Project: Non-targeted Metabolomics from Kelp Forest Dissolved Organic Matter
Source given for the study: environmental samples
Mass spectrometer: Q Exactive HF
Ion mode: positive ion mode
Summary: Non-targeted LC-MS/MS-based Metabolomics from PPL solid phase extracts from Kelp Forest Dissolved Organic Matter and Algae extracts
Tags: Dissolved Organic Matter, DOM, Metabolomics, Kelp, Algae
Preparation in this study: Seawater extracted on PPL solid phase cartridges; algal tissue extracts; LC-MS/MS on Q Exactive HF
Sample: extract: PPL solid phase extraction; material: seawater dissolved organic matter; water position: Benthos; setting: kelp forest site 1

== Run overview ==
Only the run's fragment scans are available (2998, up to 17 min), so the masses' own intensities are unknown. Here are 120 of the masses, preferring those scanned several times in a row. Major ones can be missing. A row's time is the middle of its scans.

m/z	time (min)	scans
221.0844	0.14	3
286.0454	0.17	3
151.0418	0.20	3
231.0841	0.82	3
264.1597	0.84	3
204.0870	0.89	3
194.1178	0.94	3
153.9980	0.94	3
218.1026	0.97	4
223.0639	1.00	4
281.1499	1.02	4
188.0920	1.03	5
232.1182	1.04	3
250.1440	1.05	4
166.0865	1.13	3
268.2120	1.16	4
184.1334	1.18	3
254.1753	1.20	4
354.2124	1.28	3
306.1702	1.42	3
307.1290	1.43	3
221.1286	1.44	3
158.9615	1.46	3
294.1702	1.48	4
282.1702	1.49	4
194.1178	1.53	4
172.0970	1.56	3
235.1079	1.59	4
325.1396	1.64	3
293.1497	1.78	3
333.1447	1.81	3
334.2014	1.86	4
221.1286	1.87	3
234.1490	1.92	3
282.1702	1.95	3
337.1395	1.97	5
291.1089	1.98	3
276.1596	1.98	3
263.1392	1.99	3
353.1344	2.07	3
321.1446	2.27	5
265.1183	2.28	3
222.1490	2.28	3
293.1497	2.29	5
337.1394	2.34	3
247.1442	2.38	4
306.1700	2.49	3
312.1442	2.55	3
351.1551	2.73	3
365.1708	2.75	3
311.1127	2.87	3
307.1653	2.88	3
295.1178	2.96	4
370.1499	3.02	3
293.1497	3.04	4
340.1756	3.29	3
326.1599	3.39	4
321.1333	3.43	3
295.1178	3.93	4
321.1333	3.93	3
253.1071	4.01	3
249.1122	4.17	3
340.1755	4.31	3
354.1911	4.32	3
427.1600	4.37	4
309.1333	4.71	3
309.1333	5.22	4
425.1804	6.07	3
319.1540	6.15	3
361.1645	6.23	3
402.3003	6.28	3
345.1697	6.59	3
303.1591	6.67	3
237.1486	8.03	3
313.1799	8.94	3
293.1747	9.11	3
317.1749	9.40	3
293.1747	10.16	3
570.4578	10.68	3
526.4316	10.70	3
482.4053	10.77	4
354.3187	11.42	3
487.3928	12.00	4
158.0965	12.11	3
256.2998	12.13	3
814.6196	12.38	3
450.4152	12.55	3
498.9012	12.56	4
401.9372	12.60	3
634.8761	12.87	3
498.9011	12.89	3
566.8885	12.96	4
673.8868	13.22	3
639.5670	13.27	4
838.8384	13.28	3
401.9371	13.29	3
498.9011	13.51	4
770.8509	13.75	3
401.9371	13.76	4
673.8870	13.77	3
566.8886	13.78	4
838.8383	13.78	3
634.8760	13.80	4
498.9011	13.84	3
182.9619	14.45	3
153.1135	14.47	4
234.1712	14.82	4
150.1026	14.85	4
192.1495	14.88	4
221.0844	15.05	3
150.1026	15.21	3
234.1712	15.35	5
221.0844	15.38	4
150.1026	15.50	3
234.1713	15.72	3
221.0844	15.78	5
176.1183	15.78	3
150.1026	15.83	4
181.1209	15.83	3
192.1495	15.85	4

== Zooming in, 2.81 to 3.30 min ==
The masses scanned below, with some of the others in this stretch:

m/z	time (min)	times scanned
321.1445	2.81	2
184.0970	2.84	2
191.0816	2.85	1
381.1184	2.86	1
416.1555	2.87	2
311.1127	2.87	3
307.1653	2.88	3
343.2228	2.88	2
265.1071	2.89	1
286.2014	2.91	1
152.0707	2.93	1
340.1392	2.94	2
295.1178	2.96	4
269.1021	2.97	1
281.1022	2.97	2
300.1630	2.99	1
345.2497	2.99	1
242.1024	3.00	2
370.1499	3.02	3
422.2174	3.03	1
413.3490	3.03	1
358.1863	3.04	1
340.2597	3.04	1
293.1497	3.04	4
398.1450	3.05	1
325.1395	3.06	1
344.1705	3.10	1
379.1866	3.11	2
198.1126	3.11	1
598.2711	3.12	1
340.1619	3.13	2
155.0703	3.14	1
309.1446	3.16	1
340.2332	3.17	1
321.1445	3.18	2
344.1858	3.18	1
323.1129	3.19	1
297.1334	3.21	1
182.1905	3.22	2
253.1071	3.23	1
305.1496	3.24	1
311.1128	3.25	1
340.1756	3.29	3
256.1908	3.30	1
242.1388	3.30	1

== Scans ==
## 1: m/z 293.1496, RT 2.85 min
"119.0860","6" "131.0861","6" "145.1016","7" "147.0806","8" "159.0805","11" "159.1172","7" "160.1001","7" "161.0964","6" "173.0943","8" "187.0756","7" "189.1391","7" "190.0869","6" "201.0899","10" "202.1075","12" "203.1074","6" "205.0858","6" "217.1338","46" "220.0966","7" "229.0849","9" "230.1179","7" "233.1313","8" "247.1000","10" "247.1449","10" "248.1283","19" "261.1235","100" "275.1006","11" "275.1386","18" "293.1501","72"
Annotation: The ion is C15H21N2O4+.
Peak assignments:
  119.0860 C9H11+
  131.0861 C10H11+
  145.1016 C11H13+
  147.0806 C10H11O+
  159.0805 C11H11O+
  159.1172 C12H15+
  161.0964 C11H13O+
  187.0756 C12H11O2+
  189.1391 C12H17N2+
  190.0869 C11H12NO2+
  202.1075 C9H16NO4+ (loss of C6H5N)
  203.1074 C13H15O2+ (loss of C2H6N2O2)
  205.0858 C12H13O3+ (loss of C3H8N2O)
  217.1338 C13H17N2O+ (loss of C2H4O3)
  220.0966 C12H14NO3+ (loss of C3H7NO)
  230.1179 C14H16NO2+ (loss of CH5NO2)
  247.1449 C14H19N2O2+ (loss of CH2O2)
  248.1283 C14H18NO3+ (loss of CH3NO)
  261.1235 C14H17N2O3+ (loss of CH4O)
  293.1501 precursor

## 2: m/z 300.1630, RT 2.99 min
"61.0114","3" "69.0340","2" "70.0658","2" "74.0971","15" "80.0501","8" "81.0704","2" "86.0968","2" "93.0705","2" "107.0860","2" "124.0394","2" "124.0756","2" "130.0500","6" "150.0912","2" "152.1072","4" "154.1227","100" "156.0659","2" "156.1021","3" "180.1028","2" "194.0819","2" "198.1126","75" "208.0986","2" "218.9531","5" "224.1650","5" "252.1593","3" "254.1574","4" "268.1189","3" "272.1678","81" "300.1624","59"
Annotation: Best ion formula, uncertain: C15H26NO3S+. This ion alone may not settle the call.
Peak assignments:
  74.0971 C4H12N+
  80.0501 C5H6N+
  130.0500 C5H8NO3+
  154.1227 C9H16NO+
  198.1126 C10H16NO3+
  224.1650 C13H22NO2+ (loss of C2H4OS)
  254.1574 C14H24NOS+ (loss of CH2O2)
  272.1678 C14H26NO2S+ (loss of CO)
  300.1624 precursor

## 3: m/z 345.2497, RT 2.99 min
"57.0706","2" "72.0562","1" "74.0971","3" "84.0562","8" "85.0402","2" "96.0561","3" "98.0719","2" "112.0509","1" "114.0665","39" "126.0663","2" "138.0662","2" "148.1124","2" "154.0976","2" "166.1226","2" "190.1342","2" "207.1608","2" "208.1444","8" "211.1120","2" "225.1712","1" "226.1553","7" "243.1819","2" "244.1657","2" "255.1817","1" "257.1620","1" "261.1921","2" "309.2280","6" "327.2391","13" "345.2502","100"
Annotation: Likely formula C16H32N4O4 ([M+H]+, ion C16H33N4O4+).
Peak assignments:
  57.0706 C4H9+
  74.0971 C4H12N+
  84.0562 C3H6N3+
  85.0402 C3H5N2O+
  96.0561 C4H6N3+
  98.0719 C4H8N3+
  114.0665 C4H8N3O+
  126.0663 C5H8N3O+
  138.0662 C6H8N3O+
  148.1124 C10H14N+
  154.0976 C7H12N3O+
  166.1226 C10H16NO+
  226.1553 C11H20N3O2+
  243.1819 C11H23N4O2+
  244.1657 C11H22N3O3+
  261.1921 C11H25N4O3+ (loss of C5H8O)
  327.2391 C16H31N4O3+ (loss of H2O)
  345.2502 precursor

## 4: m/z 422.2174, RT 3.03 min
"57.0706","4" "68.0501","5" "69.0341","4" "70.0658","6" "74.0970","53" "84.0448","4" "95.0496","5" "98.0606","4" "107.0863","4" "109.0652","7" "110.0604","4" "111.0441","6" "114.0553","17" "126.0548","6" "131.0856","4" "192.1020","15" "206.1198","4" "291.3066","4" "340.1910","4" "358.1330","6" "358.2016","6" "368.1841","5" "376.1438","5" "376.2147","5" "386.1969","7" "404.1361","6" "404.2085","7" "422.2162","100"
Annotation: Likely formula C22H31NO7 ([M+H]+, ion C22H32NO7+).
Peak assignments:
  57.0706 C4H9+
  68.0501 C4H6N+
  69.0341 C4H5O+
  70.0658 C4H8N+
  74.0970 C4H12N+
  84.0448 C4H6NO+
  95.0496 C6H7O+
  98.0606 C5H8NO+
  107.0863 C8H11+
  109.0652 C7H9O+
  110.0604 C6H8NO+
  111.0441 C6H7O2+
  114.0553 C5H8NO2+
  126.0548 C6H8NO2+
  131.0856 C10H11+
  192.1020 C11H14NO2+
  340.1910 C21H26NO3+
  358.2016 C21H28NO4+ (loss of CH2O2 + H2O)
  386.1969 C22H28NO5+ (loss of 2 H2O)
  404.2085 C22H30NO6+ (loss of H2O)
  422.2162 precursor

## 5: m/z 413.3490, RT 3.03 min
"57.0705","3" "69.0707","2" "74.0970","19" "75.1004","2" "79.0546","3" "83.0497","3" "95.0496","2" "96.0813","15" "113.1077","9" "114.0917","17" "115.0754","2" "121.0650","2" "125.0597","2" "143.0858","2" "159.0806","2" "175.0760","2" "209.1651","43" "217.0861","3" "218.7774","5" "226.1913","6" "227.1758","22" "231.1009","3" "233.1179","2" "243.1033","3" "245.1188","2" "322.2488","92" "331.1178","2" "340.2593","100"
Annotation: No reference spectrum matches. Candidate ion formulas, none certain: C22H45N4O3+ 0.34. Fragments with one fitting formula: 114.0917 C6H12NO+, 113.1077 C6H13N2+, 96.0813 C6H10N+, 74.0970 C4H12N+.

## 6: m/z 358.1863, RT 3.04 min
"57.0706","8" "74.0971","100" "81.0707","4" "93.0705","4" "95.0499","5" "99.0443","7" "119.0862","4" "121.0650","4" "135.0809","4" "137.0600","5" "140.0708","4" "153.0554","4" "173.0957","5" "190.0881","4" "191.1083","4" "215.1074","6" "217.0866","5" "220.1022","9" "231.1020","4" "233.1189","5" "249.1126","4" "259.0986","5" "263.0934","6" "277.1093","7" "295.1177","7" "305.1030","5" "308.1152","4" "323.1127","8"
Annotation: Best ion formula, uncertain: C17H28NO7+. A better scan would help confirm this.
Peak assignments:
  57.0706 C4H9+
  74.0971 C4H12N+
  81.0707 C6H9+
  95.0499 C6H7O+
  99.0443 C5H7O2+
  119.0862 C9H11+
  121.0650 C8H9O+
  135.0809 C9H11O+
  137.0600 C8H9O2+
  140.0708 C7H10NO2+
  173.0957 C12H13O+
  215.1074 C14H15O2+
  249.1126 C14H17O4+
  295.1177 C15H19O6+

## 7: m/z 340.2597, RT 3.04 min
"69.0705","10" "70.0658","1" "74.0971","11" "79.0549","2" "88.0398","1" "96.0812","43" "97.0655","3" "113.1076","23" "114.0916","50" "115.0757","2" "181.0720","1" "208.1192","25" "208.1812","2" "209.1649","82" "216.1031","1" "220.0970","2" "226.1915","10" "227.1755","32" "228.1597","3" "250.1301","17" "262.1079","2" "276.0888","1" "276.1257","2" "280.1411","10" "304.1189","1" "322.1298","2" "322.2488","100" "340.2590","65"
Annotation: The ion is C18H34N3O3+.
Peak assignments:
  69.0705 C5H9+
  74.0971 C4H12N+
  96.0812 C6H10N+
  113.1076 C6H13N2+
  114.0916 C6H12NO+
  209.1649 C12H21N2O+
  226.1915 C12H24N3O+
  227.1755 C12H23N2O2+
  322.2488 C18H32N3O2+ (loss of H2O)
  340.2590 precursor

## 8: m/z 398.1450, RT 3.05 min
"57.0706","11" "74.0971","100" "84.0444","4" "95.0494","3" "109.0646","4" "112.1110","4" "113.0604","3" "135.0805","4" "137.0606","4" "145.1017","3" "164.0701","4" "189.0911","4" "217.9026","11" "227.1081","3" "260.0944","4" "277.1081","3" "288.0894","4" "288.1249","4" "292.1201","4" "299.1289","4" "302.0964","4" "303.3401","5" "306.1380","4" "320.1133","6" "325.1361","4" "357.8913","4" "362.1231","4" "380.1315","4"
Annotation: Best ion formula, uncertain: C18H24NO9+. This ion alone may not settle the call.
Peak assignments:
  57.0706 C4H9+
  74.0971 C4H12N+
  84.0444 C4H6NO+
  109.0646 C7H9O+
  189.0911 C12H13O2+
  320.1133 C16H18NO6+ (loss of C2H6O3)

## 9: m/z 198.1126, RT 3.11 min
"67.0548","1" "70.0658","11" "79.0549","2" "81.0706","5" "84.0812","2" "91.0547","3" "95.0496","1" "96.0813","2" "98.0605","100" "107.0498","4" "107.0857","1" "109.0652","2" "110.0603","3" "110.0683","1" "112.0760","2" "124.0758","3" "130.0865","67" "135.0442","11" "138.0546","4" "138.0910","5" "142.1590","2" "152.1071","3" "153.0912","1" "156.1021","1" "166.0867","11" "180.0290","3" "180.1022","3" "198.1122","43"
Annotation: The ion is C10H16NO3+.
Peak assignments:
  70.0658 C4H8N+
  81.0706 C6H9+
  98.0605 C5H8NO+
  107.0498 C7H7O+ (loss of C3H9NO2)
  130.0865 C6H12NO2+ (loss of C4H4O)
  135.0442 C8H7O2+
  138.0546 C7H8NO2+ (loss of C3H8O)
  138.0910 C8H12NO+ (loss of C2H4O2)
  166.0867 C9H12NO2+ (loss of CH4O)
  198.1122 precursor

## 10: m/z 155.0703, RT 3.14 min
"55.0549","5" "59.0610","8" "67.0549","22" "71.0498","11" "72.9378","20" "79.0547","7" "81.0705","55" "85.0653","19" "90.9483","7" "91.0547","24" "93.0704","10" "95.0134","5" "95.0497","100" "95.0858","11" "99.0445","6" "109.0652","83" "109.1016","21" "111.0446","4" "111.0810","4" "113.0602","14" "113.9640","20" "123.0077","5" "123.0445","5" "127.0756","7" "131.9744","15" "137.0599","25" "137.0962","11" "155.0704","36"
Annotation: The ion is C8H11O3+.
Peak assignments:
  55.0549 C4H7+
  67.0549 C5H7+ (loss of C3H4O3)
  71.0498 C4H7O+ (loss of C4H4O2)
  79.0547 C6H7+ (loss of C2H4O3)
  81.0705 C6H9+ (loss of C2H2O3)
  85.0653 C5H9O+ (loss of C3H2O2)
  91.0547 C7H7+ (loss of CH2O2 + H2O)
  93.0704 C7H9+ (loss of CH2O3)
  95.0134 C5H3O2+ (loss of C3H8O)
  95.0497 C6H7O+ (loss of C2H4O2)
  99.0445 C5H7O2+ (loss of C3H4O)
  109.0652 C7H9O+ (loss of CH2O2)
  111.0446 C6H7O2+ (loss of C2H4O)
  111.0810 C7H11O+ (loss of CO2)
  113.0602 C6H9O2+ (loss of C2H2O)
  123.0445 C7H7O2+ (loss of CH4O)
  127.0756 C7H11O2+ (loss of CO)
  137.0599 C8H9O2+ (loss of H2O)

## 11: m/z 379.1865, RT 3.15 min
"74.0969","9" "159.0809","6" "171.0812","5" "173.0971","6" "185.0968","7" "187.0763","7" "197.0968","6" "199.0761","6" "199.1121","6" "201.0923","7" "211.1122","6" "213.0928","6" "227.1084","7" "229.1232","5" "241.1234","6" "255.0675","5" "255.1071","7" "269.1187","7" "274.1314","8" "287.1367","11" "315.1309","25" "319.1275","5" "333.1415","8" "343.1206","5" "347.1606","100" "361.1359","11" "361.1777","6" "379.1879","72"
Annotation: Level 4: C19H26N2O6 | [M+H]+.
Peak assignments:
  74.0969 C4H12N+
  159.0809 C11H11O+
  171.0812 C12H11O+
  173.0971 C12H13O+
  185.0968 C13H13O+
  187.0763 C12H11O2+
  197.0968 C14H13O+
  199.0761 C13H11O2+
  199.1121 C14H15O+
  201.0923 C13H13O2+
  211.1122 C15H15O+
  229.1232 C15H17O2+
  241.1234 C16H17O2+
  269.1187 C17H17O3+
  287.1367 C13H21NO6+•
  347.1606 C18H23N2O5+ (loss of CH4O)
  361.1777 C19H25N2O5+ (loss of H2O)
  379.1879 precursor

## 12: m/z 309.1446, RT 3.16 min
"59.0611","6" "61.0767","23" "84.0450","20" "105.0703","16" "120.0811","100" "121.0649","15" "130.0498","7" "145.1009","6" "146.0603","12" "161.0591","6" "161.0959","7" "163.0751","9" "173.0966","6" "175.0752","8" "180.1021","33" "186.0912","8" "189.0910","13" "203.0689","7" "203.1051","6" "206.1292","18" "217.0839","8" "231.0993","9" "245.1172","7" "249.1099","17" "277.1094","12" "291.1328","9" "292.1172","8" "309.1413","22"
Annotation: Likely formula C15H20N2O5 ([M+H]+, ion C15H21N2O5+). Class: Carboxylic acids and derivatives.
Peak assignments:
  59.0611 C2H7N2+
  61.0767 C2H9N2+
  84.0450 C4H6NO+
  105.0703 C8H9+
  120.0811 C8H10N+
  121.0649 C8H9O+
  130.0498 C5H8NO3+
  145.1009 C11H13+
  146.0603 C9H8NO+
  161.0959 C11H13O+
  163.0751 C10H11O2+
  173.0966 C12H13O+
  175.0752 C11H11O2+
  180.1021 C10H14NO2+
  186.0912 C12H12NO+
  189.0910 C12H13O2+
Possible structures for C15H20N2O5 [M+H]+ (probability):
  COC(=O)C(Cc1ccccc1)NC(=O)CCC(N)C(=O)O (in silico) 0.21
  other 0.79

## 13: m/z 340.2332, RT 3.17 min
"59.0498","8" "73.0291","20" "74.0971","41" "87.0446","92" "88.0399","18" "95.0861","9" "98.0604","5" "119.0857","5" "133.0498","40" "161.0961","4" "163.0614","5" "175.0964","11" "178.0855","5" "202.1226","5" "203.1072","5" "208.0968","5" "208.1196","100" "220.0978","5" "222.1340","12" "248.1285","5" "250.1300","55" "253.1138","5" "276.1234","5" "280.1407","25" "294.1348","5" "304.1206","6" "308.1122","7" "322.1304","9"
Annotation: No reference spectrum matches. Formula: undetermined. Fragments with one fitting formula: 133.0498 C5H9O4+, 119.0857 C9H11+, 98.0604 C5H8NO+, 95.0861 C7H11+, 88.0399 C3H6NO2+, 87.0446 C4H7O2+, 74.0971 C4H12N+, 73.0291 C3H5O2+, 59.0498 C3H7O+.

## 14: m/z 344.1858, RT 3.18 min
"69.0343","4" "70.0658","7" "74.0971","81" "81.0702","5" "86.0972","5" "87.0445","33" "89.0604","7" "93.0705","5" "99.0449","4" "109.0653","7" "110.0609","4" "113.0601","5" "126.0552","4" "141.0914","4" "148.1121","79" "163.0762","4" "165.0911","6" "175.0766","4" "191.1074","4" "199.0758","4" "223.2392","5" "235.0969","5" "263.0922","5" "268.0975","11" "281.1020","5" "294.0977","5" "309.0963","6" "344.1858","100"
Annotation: The ion is C20H26NO4+.
Peak assignments:
  69.0343 C4H5O+
  70.0658 C4H8N+
  74.0971 C4H12N+
  81.0702 C6H9+
  86.0972 C5H12N+
  87.0445 C4H7O2+
  93.0705 C7H9+
  99.0449 C5H7O2+
  109.0653 C7H9O+
  110.0609 C6H8NO+
  113.0601 C6H9O2+
  126.0552 C6H8NO2+
  141.0914 C8H13O2+
  148.1121 C10H14N+
  163.0762 C10H11O2+
  165.0911 C10H13O2+
  175.0766 C11H11O2+
  191.1074 C12H15O2+
  199.0758 C13H11O2+
  235.0969 C13H15O4+
  344.1858 precursor

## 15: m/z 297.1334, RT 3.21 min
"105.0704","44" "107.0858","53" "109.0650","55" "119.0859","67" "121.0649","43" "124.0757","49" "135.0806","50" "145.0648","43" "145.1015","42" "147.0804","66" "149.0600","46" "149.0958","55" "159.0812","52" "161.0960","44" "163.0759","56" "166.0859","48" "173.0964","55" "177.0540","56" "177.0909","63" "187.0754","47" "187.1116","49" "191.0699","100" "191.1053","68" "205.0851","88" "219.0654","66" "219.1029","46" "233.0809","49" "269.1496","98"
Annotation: The ion is C15H21O6+.
Peak assignments:
  105.0704 C8H9+
  107.0858 C8H11+
  109.0650 C7H9O+
  119.0859 C9H11+
  121.0649 C8H9O+
  135.0806 C9H11O+
  145.0648 C10H9O+
  145.1015 C11H13+
  147.0804 C10H11O+
  149.0600 C9H9O2+
  149.0958 C10H13O+
  159.0812 C11H11O+
  161.0960 C11H13O+
  163.0759 C10H11O2+
  173.0964 C12H13O+
  177.0909 C11H13O2+
  187.0754 C12H11O2+
  187.1116 C13H15O+
  191.0699 C11H11O3+
  219.0654 C12H11O4+
  219.1029 C13H15O3+ (loss of C2H6O3)
  233.0809 C13H13O4+
Possible structures for C15H20O6 [M+H]+ (probability):
  Cyclocalopin A, CC1=CCC2(C(O)C1=O)C1C(C)COC(=O)C1OC2(C)O 0.20
  other 0.80

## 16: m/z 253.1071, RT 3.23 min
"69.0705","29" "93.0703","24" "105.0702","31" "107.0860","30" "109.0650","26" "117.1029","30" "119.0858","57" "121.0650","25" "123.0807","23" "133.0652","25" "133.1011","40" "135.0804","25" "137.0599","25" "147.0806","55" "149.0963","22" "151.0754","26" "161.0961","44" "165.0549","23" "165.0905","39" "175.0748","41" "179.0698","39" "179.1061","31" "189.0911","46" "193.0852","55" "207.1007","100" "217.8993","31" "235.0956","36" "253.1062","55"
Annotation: The ion is C13H17O5+.
Peak assignments:
  69.0705 C5H9+
  93.0703 C7H9+
  105.0702 C8H9+
  107.0860 C8H11+
  109.0650 C7H9O+
  119.0858 C9H11+
  121.0650 C8H9O+
  123.0807 C8H11O+
  133.0652 C9H9O+
  133.1011 C10H13+
  135.0804 C9H11O+
  137.0599 C8H9O2+
  147.0806 C10H11O+
  149.0963 C10H13O+
  151.0754 C9H11O2+
  161.0961 C11H13O+ (loss of C2H4O4)
  165.0549 C9H9O3+ (loss of C4H8O2)
  165.0905 C10H13O2+ (loss of C3H4O3)
  175.0748 C11H11O2+ (loss of C2H6O3)
  179.0698 C10H11O3+ (loss of C3H6O2)
  189.0911 C12H13O2+ (loss of CH2O2 + H2O)
  253.1062 precursor

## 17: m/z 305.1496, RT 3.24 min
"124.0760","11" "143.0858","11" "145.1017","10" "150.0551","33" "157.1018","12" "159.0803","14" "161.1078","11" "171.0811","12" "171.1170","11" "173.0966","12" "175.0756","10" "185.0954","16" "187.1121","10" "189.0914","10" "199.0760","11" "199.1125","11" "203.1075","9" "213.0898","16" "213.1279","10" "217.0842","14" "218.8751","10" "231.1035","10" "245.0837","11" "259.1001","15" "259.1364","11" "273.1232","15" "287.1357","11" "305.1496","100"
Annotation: The ion is C16H21N2O4+. This ion alone may not settle the call.
Peak assignments:
  124.0760 C7H10NO+
  143.0858 C11H11+
  145.1017 C11H13+
  150.0551 C8H8NO2+
  157.1018 C12H13+
  159.0803 C11H11O+
  161.1078 C10H13N2+
  171.0811 C12H11O+
  171.1170 C13H15+
  173.0966 C12H13O+
  175.0756 C11H11O2+
  187.1121 C13H15O+
  189.0914 C12H13O2+
  199.0760 C13H11O2+
  199.1125 C14H15O+
  203.1075 C13H15O2+
  213.1279 C15H17O+ (loss of CH4N2O3)
  273.1232 C15H17N2O3+ (loss of CH4O)
  305.1496 precursor

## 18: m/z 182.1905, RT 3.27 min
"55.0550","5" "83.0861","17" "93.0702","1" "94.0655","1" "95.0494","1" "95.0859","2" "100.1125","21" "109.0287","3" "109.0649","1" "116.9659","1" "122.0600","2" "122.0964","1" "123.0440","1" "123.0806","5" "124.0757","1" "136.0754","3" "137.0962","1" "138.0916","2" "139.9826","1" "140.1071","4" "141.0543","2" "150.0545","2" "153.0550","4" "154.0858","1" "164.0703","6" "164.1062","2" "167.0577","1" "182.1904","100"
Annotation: The ion is C12H24N+.
Peak assignments:
  55.0550 C4H7+
  83.0861 C6H11+ (loss of C6H13N)
  93.0702 C7H9+
  95.0859 C7H11+ (loss of C5H13N)
  100.1125 C6H14N+ (loss of C6H10)
  182.1904 precursor

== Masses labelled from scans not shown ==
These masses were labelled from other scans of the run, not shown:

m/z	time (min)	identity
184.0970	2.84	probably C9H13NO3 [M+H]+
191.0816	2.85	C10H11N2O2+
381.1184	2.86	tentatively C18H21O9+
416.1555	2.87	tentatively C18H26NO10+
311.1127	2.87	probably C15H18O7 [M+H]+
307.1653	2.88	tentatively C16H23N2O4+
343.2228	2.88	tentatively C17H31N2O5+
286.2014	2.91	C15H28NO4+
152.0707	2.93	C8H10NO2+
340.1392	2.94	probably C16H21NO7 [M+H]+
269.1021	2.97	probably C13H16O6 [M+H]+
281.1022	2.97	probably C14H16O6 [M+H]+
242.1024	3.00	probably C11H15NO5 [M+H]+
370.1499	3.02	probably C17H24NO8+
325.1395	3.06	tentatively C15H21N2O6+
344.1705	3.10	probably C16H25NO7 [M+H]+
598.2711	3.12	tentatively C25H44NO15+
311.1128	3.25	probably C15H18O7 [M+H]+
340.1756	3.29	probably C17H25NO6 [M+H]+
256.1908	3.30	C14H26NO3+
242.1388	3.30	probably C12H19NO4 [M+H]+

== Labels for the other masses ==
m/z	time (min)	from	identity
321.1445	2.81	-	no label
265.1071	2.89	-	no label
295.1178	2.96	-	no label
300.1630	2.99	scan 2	tentatively C15H26NO3S+
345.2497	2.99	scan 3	probably C16H32N4O4 [M+H]+
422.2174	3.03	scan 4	probably C22H31NO7 [M+H]+
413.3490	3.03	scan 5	no label
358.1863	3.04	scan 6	tentatively C17H28NO7+
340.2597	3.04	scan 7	C18H34N3O3+
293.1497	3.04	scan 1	C15H21N2O4+
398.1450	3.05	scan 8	tentatively C18H24NO9+
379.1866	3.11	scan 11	probably C19H26N2O6 [M+H]+
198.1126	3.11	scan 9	C10H16NO3+
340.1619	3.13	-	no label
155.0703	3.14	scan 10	C8H11O3+
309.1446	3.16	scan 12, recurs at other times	probably C15H20N2O5 [M+H]+ (perhaps background, or a peak's tail)
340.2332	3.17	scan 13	no label
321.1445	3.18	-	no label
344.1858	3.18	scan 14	C20H26NO4+
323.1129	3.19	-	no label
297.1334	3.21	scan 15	C15H21O6+
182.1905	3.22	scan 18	C12H24N+
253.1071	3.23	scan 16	C13H17O5+
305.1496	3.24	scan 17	probably C16H21N2O4+